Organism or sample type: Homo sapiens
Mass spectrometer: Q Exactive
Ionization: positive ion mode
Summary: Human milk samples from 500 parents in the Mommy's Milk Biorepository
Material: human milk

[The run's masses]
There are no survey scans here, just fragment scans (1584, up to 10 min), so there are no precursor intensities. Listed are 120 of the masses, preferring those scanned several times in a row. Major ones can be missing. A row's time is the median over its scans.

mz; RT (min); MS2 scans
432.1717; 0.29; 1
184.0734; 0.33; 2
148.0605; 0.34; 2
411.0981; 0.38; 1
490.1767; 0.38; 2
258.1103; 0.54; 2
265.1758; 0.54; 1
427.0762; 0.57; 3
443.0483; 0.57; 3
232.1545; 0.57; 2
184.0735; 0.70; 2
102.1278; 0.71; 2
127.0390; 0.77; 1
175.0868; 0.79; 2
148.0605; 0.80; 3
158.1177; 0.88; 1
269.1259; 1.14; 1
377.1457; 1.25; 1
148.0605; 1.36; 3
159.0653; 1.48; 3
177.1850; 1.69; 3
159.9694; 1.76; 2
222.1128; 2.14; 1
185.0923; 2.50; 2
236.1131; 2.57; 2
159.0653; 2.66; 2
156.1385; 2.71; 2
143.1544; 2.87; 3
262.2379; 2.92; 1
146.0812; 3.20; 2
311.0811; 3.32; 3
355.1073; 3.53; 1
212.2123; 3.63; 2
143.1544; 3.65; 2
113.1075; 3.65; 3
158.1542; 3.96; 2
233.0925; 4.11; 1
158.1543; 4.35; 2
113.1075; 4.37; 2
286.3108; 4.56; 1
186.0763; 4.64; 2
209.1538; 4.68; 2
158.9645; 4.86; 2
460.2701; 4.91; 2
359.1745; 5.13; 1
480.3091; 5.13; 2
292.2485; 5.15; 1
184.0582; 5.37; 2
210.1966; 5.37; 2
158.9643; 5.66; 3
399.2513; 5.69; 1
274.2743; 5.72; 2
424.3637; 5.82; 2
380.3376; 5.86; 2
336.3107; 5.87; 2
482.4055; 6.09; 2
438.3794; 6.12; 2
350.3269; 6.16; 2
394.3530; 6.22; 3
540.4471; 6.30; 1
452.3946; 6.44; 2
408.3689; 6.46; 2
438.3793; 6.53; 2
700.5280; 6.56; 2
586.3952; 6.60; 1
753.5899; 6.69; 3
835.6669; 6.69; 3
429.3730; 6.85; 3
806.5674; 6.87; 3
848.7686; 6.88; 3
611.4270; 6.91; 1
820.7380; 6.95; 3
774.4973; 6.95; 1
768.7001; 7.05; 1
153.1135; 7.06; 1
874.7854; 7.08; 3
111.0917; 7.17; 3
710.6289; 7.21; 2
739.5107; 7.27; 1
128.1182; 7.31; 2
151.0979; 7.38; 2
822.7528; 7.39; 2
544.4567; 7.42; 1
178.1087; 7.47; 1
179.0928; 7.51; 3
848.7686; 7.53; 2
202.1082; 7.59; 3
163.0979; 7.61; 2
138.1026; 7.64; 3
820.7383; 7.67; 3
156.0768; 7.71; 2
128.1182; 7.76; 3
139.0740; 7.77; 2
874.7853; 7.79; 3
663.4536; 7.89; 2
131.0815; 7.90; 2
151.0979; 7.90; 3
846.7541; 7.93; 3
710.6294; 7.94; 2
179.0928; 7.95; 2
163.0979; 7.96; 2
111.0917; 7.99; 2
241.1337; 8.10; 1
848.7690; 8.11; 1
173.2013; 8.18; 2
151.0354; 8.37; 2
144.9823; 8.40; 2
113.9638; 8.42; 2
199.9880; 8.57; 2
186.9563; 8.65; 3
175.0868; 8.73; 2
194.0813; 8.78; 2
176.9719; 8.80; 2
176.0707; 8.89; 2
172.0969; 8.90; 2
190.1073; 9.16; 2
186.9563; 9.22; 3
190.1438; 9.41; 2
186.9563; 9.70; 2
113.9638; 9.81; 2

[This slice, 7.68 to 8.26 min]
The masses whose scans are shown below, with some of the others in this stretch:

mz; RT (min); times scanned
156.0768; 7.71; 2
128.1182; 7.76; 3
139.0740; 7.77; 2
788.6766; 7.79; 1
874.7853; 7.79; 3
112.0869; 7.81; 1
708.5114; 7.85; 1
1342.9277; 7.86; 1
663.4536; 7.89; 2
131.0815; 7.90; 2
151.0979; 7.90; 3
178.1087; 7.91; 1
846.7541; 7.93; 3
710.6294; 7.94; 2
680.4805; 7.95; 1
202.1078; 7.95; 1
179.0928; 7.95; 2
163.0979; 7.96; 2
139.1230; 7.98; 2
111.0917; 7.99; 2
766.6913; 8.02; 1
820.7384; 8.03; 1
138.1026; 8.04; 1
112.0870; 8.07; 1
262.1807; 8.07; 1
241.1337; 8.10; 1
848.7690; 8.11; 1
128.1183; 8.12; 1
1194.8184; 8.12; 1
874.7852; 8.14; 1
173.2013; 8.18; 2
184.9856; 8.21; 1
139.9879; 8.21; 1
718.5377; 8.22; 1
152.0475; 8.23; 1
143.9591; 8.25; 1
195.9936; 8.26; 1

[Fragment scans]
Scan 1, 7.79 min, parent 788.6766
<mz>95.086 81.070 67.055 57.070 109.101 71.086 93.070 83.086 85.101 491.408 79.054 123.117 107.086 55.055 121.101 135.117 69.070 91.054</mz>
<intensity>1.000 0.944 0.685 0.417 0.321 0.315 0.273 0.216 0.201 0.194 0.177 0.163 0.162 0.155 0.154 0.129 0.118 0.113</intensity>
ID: Likely formula C49H86O6 ([M+NH4]+, ion C49H90NO6+). Confidence 0.93. Class: Glycerolipids.
Peak assignments:
- m/z 55.055 C4H7+
- m/z 57.070 C4H9+
- m/z 67.055 C5H7+
- m/z 69.070 C5H9+
- m/z 71.086 C5H11+
- m/z 79.054 C6H7+
- m/z 81.070 C6H9+
- m/z 83.086 C6H11+
- m/z 85.101 C6H13+
- m/z 91.054 C7H7+
- m/z 93.070 C7H9+
- m/z 95.086 C7H11+
- m/z 107.086 C8H11+
- m/z 109.101 C8H13+
- m/z 121.101 C9H13+
- m/z 123.117 C9H15+
- m/z 135.117 C10H15+

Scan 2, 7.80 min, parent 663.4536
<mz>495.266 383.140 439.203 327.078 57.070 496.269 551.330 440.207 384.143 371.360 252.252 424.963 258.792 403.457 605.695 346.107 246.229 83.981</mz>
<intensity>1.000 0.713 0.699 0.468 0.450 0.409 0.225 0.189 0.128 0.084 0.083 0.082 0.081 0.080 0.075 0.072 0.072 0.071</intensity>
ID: [M+H]+ of C42H63O4P, probably Tris(2,4-di-tert-butylphenyl)phosphate, CC(C)(C)c1ccc(OP(=O)(Oc2ccc(C(C)(C)C)cc2C(C)(C)C)Oc2ccc(C(C)(C)C)cc2C(C)(C)C)c(C(C)(C)C)c1. Confidence 0.71. Class: Organic phosphoric acids and derivatives.
Peak assignments:
- m/z 57.070 C4H9+ from *C(C)(C)C
- m/z 327.078 C18H16O4P+
- m/z 383.140 C22H24O4P+
- m/z 439.203 C26H32O4P+
- m/z 495.266 C30H40O4P+
- m/z 551.330 C34H48O4P+
Ranked candidates for C42H63O4P [M+H]+:
- 71% Tris(2,4-di-tert-butylphenyl)phosphate, CC(C)(C)c1ccc(OP(=O)(Oc2ccc(C(C)(C)C)cc2C(C)(C)C)Oc2ccc(C(C)(C)C)cc2C(C)(C)C)c(C(C)(C)C)c1
- 29% something else

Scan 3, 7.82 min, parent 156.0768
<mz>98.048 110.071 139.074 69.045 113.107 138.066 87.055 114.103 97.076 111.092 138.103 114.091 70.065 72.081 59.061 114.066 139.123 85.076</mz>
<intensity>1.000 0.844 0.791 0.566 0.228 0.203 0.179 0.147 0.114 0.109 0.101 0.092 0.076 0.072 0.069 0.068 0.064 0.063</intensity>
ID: [M+H]+ of C6H9N3O2, probably histidine, NC(Cc1c[nH]cn1)C(=O)O. Confidence 0.76.
Peak assignments:
- m/z 59.061 C2H7N2+ loss of C4H3NO2
- m/z 69.045 C3H5N2+ loss of C3H5NO2
- m/z 70.065 C4H8N+ loss of C2H2N2O2
- m/z 72.081 C4H10N+ loss of C2N2O2
- m/z 85.076 C4H9N2+ loss of C2HNO2
- m/z 87.055 C3H7N2O+ loss of C3H3NO
- m/z 97.076 C5H9N2+ loss of CHNO2
- m/z 110.071 C5H8N3+ histidine immonium
- m/z 114.066 C4H8N3O+ loss of C2H2O
- m/z 138.066 C6H8N3O+ loss of H2O
- m/z 139.074 C6H9N3O+•
Ranked candidates for C6H9N3O2 [M+H]+:
- 76% histidine, NC(Cc1c[nH]cn1)C(=O)O
- 24% something else

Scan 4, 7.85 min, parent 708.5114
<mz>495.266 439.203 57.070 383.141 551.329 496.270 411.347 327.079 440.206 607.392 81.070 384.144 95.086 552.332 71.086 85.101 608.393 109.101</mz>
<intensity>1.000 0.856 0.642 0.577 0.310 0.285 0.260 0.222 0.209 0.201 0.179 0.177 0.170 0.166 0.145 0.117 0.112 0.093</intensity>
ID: Low-mass fragments fit 109.101 C8H13+, 95.086 C7H11+, 85.101 C6H13+, 81.070 C6H9+, 71.086 C5H11+, 57.070 C4H9+.

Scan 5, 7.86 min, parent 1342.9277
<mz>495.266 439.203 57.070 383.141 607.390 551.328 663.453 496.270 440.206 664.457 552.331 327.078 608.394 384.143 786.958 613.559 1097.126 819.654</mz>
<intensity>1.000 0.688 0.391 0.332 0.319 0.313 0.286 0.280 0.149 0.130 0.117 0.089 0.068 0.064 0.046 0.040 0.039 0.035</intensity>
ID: Elutes with scan 2, and the two masses fit one molecule, C42H63O4P, as [M+H]+ there and [2M+NH4]+ here. [2M+NH4]+ of C42H63O4P, probably Tris(2,4-di-tert-butylphenyl)phosphate, CC(C)(C)c1ccc(OP(=O)(Oc2ccc(C(C)(C)C)cc2C(C)(C)C)Oc2ccc(C(C)(C)C)cc2C(C)(C)C)c(C(C)(C)C)c1. Confidence 0.77. Class: Organic phosphoric acids and derivatives. Another ion of the same compound would help confirm this.
Peak assignments:
- m/z 57.070 C4H9+ from *C(C)(C)C
- m/z 327.078 C18H16O4P+
- m/z 383.141 C22H24O4P+
- m/z 439.203 C26H32O4P+
- m/z 495.266 C30H40O4P+

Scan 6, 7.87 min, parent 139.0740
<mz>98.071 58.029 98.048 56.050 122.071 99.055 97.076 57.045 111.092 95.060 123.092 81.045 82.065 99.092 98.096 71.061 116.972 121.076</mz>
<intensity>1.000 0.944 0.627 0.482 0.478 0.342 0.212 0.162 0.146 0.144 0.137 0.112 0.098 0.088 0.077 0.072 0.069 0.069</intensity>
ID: Low-mass fragments fit 122.071 C6H8N3+, 99.055 C4H7N2O+, 98.071 C4H8N3+, 97.076 C5H9N2+, 95.060 C5H7N2+, 82.065 C5H8N+, 81.045 C4H5N2+, 71.061 C3H7N2+.

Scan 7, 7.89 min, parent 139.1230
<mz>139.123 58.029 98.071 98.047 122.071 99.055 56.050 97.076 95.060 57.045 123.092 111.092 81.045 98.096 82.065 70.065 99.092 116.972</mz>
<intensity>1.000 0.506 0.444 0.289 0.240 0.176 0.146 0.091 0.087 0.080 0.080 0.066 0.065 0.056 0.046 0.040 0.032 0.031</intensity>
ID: Tentative composition C8H15N2+. The call may need more than this one scan. Much of the strong signal is not assigned to this ion.

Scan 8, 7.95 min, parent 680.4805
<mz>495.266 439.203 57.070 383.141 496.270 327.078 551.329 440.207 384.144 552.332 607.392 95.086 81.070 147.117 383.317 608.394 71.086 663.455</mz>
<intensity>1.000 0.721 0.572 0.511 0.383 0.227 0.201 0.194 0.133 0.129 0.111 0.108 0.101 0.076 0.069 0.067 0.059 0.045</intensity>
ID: Comes out with scan 2, and together they fit one molecule, C42H63O4P, as [M+H]+ there and [M+NH4]+ here. That would make the ion C42H67NO4P+.
Peak assignments:
- m/z 57.070 C4H9+
- m/z 71.086 C5H11+
- m/z 81.070 C6H9+
- m/z 95.086 C7H11+
- m/z 147.117 C11H15+
- m/z 327.078 C18H16O4P+
- m/z 383.141 C22H24O4P+
- m/z 439.203 C26H32O4P+
- m/z 495.266 C30H40O4P+
- m/z 551.329 C34H48O4P+
- m/z 607.392 C38H56O4P+ loss of C4H11N
- m/z 663.455 C42H64O4P+ loss of NH3

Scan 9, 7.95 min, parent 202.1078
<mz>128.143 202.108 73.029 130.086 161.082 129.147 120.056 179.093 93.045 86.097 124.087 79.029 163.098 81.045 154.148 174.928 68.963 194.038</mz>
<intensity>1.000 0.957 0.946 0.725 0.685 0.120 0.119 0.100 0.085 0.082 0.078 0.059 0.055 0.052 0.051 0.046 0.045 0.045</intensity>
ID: Ion formula C9H16NO4+; adduct and structure open. A better scan would help confirm this.

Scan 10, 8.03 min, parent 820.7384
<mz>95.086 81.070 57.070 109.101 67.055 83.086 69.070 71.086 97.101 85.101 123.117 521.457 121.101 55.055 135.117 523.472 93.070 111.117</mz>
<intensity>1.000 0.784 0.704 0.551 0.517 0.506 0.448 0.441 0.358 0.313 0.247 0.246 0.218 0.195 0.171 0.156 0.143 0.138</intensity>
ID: Likely formula C51H94O6 ([M+NH4]+, ion C51H98NO6+). Confidence 0.78.
Peak assignments:
- m/z 55.055 C4H7+
- m/z 57.070 C4H9+
- m/z 67.055 C5H7+
- m/z 69.070 C5H9+
- m/z 71.086 C5H11+
- m/z 81.070 C6H9+
- m/z 83.086 C6H11+
- m/z 85.101 C6H13+
- m/z 93.070 C7H9+
- m/z 95.086 C7H11+
- m/z 97.101 C7H13+
- m/z 109.101 C8H13+
- m/z 111.117 C8H15+
- m/z 121.101 C9H13+
- m/z 123.117 C9H15+
- m/z 135.117 C10H15+
- m/z 521.457 C33H61O4+
- m/z 523.472 C33H63O4+

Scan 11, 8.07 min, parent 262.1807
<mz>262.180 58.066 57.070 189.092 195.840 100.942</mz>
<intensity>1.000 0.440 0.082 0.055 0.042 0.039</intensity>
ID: Tentative composition C16H24NO2+. Confidence 0.89.
Peak assignments:
- m/z 57.070 C4H9+
- m/z 58.066 C3H8N+
- m/z 189.092 C12H13O2+ loss of C4H11N
- m/z 262.180 C16H24NO2+ (precursor)

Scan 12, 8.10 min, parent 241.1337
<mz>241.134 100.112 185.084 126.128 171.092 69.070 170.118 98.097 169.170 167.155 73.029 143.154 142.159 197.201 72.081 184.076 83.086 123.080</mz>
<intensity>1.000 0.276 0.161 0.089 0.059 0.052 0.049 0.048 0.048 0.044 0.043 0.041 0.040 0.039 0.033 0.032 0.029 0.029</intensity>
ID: Ion formula C15H17N2O+; adduct and structure open.

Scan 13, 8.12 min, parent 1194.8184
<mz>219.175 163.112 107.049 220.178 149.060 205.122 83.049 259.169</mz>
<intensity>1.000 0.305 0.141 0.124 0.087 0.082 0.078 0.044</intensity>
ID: Tentatively Antioxidant 1010, CC(C)(C)c1cc(CCC(=O)OCC(COC(=O)CCc2cc(C(C)(C)C)c(O)c(C(C)(C)C)c2)(COC(=O)CCc2cc(C(C)(C)C)c(O)c(C(C)(C)C)c2)COC(=O)CCc2cc(C(C)(C)C)c(O)c(C(C)(C)C)c2)cc(C(C)(C)C)c1O or a related isomer (C73H108O12, [M+NH4]+). Confidence 0.68.
Peak assignments:
- m/z 83.049 C5H7O+
- m/z 107.049 C7H7O+
- m/z 149.060 C9H9O2+
- m/z 163.112 C11H15O+
- m/z 205.122 C13H17O2+
- m/z 219.175 C15H23O+
- m/z 259.169 C17H23O2+
Ranked candidates for C73H108O12 [M+NH4]+:
- 46% Antioxidant 1010, CC(C)(C)c1cc(CCC(=O)OCC(COC(=O)CCc2cc(C(C)(C)C)c(O)c(C(C)(C)C)c2)(COC(=O)CCc2cc(C(C)(C)C)c(O)c(C(C)(C)C)c2)COC(=O)CCc2cc(C(C)(C)C)c(O)c(C(C)(C)C)c2)cc(C(C)(C)C)c1O
- 54% something else

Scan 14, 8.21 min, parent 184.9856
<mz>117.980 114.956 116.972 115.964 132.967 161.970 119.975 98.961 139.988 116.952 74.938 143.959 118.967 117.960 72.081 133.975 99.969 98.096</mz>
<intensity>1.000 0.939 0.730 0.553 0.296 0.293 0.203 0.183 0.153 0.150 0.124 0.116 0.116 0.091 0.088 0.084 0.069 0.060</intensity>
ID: Likely inorganic or metal-containing ion. A better scan would help confirm this. Confidence 0.78.

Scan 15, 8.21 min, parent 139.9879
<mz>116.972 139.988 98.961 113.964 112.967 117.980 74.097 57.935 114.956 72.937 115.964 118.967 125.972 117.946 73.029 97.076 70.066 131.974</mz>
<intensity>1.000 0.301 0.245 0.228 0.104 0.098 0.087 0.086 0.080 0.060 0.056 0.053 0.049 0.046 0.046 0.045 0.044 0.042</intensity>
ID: Likely inorganic or metal-containing ion. Confidence 0.80.

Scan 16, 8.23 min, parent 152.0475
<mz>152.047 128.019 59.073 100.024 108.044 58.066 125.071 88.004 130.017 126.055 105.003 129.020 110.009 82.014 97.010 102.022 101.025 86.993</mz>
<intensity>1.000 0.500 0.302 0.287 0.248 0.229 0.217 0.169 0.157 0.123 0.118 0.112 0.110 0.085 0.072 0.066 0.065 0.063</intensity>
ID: Low-mass fragments fit 58.066 C3H8N+.

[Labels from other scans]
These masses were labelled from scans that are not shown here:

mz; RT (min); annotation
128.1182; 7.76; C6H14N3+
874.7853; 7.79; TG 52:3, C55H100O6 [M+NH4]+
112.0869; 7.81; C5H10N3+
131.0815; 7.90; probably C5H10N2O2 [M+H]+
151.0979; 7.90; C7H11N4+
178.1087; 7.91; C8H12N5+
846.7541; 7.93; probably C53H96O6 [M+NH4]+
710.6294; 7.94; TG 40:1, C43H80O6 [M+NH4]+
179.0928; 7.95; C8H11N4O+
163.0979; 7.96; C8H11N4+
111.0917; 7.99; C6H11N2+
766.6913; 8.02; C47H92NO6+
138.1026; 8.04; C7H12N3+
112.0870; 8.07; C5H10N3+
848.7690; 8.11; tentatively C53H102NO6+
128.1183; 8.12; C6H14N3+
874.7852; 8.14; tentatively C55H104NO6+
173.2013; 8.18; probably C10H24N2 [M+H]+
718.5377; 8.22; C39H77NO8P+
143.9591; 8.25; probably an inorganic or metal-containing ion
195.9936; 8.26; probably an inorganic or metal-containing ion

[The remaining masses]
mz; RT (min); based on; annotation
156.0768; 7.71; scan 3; likely histidine, C6H9N3O2 [M+H]+
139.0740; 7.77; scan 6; no label
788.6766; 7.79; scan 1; probably C49H86O6 [M+NH4]+
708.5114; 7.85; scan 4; no label
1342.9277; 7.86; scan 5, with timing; probably [2M+NH4]+ of the molecule that gives 663.4536 (likely Tris(2,4-di-tert-butylphenyl)phosphate), usually a lab contaminant
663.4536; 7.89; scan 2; likely Tris(2,4-di-tert-butylphenyl)phosphate, C42H63O4P [M+H]+, usually a lab contaminant
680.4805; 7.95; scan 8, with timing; probably [M+NH4]+ of the molecule that gives 663.4536 (likely Tris(2,4-di-tert-butylphenyl)phosphate), usually a lab contaminant
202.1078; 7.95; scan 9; probably C9H16NO4+
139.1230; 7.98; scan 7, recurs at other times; tentatively C8H15N2+ (the spectrum may be mixed) (perhaps background, or a peak's tail)
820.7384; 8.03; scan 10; probably C51H94O6 [M+NH4]+
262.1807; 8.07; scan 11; tentatively C16H24NO2+
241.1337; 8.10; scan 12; probably C15H17N2O+
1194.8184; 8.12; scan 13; tentatively Antioxidant 1010 or an isomer, C73H108O12 [M+NH4]+, usually a lab contaminant
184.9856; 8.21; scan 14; probably an inorganic or metal-containing ion
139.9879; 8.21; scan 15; probably an inorganic or metal-containing ion
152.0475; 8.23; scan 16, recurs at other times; no label (perhaps background, or a peak's tail)

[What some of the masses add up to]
- At 7.89 min, 3 masses probably come from one molecule, likely Tris(2,4-di-tert-butylphenyl)phosphate (C42H63O4P), usually a lab contaminant: 663.4536 [M+H]+, 680.4805 [M+NH4]+ and 1342.9277 [2M+NH4]+.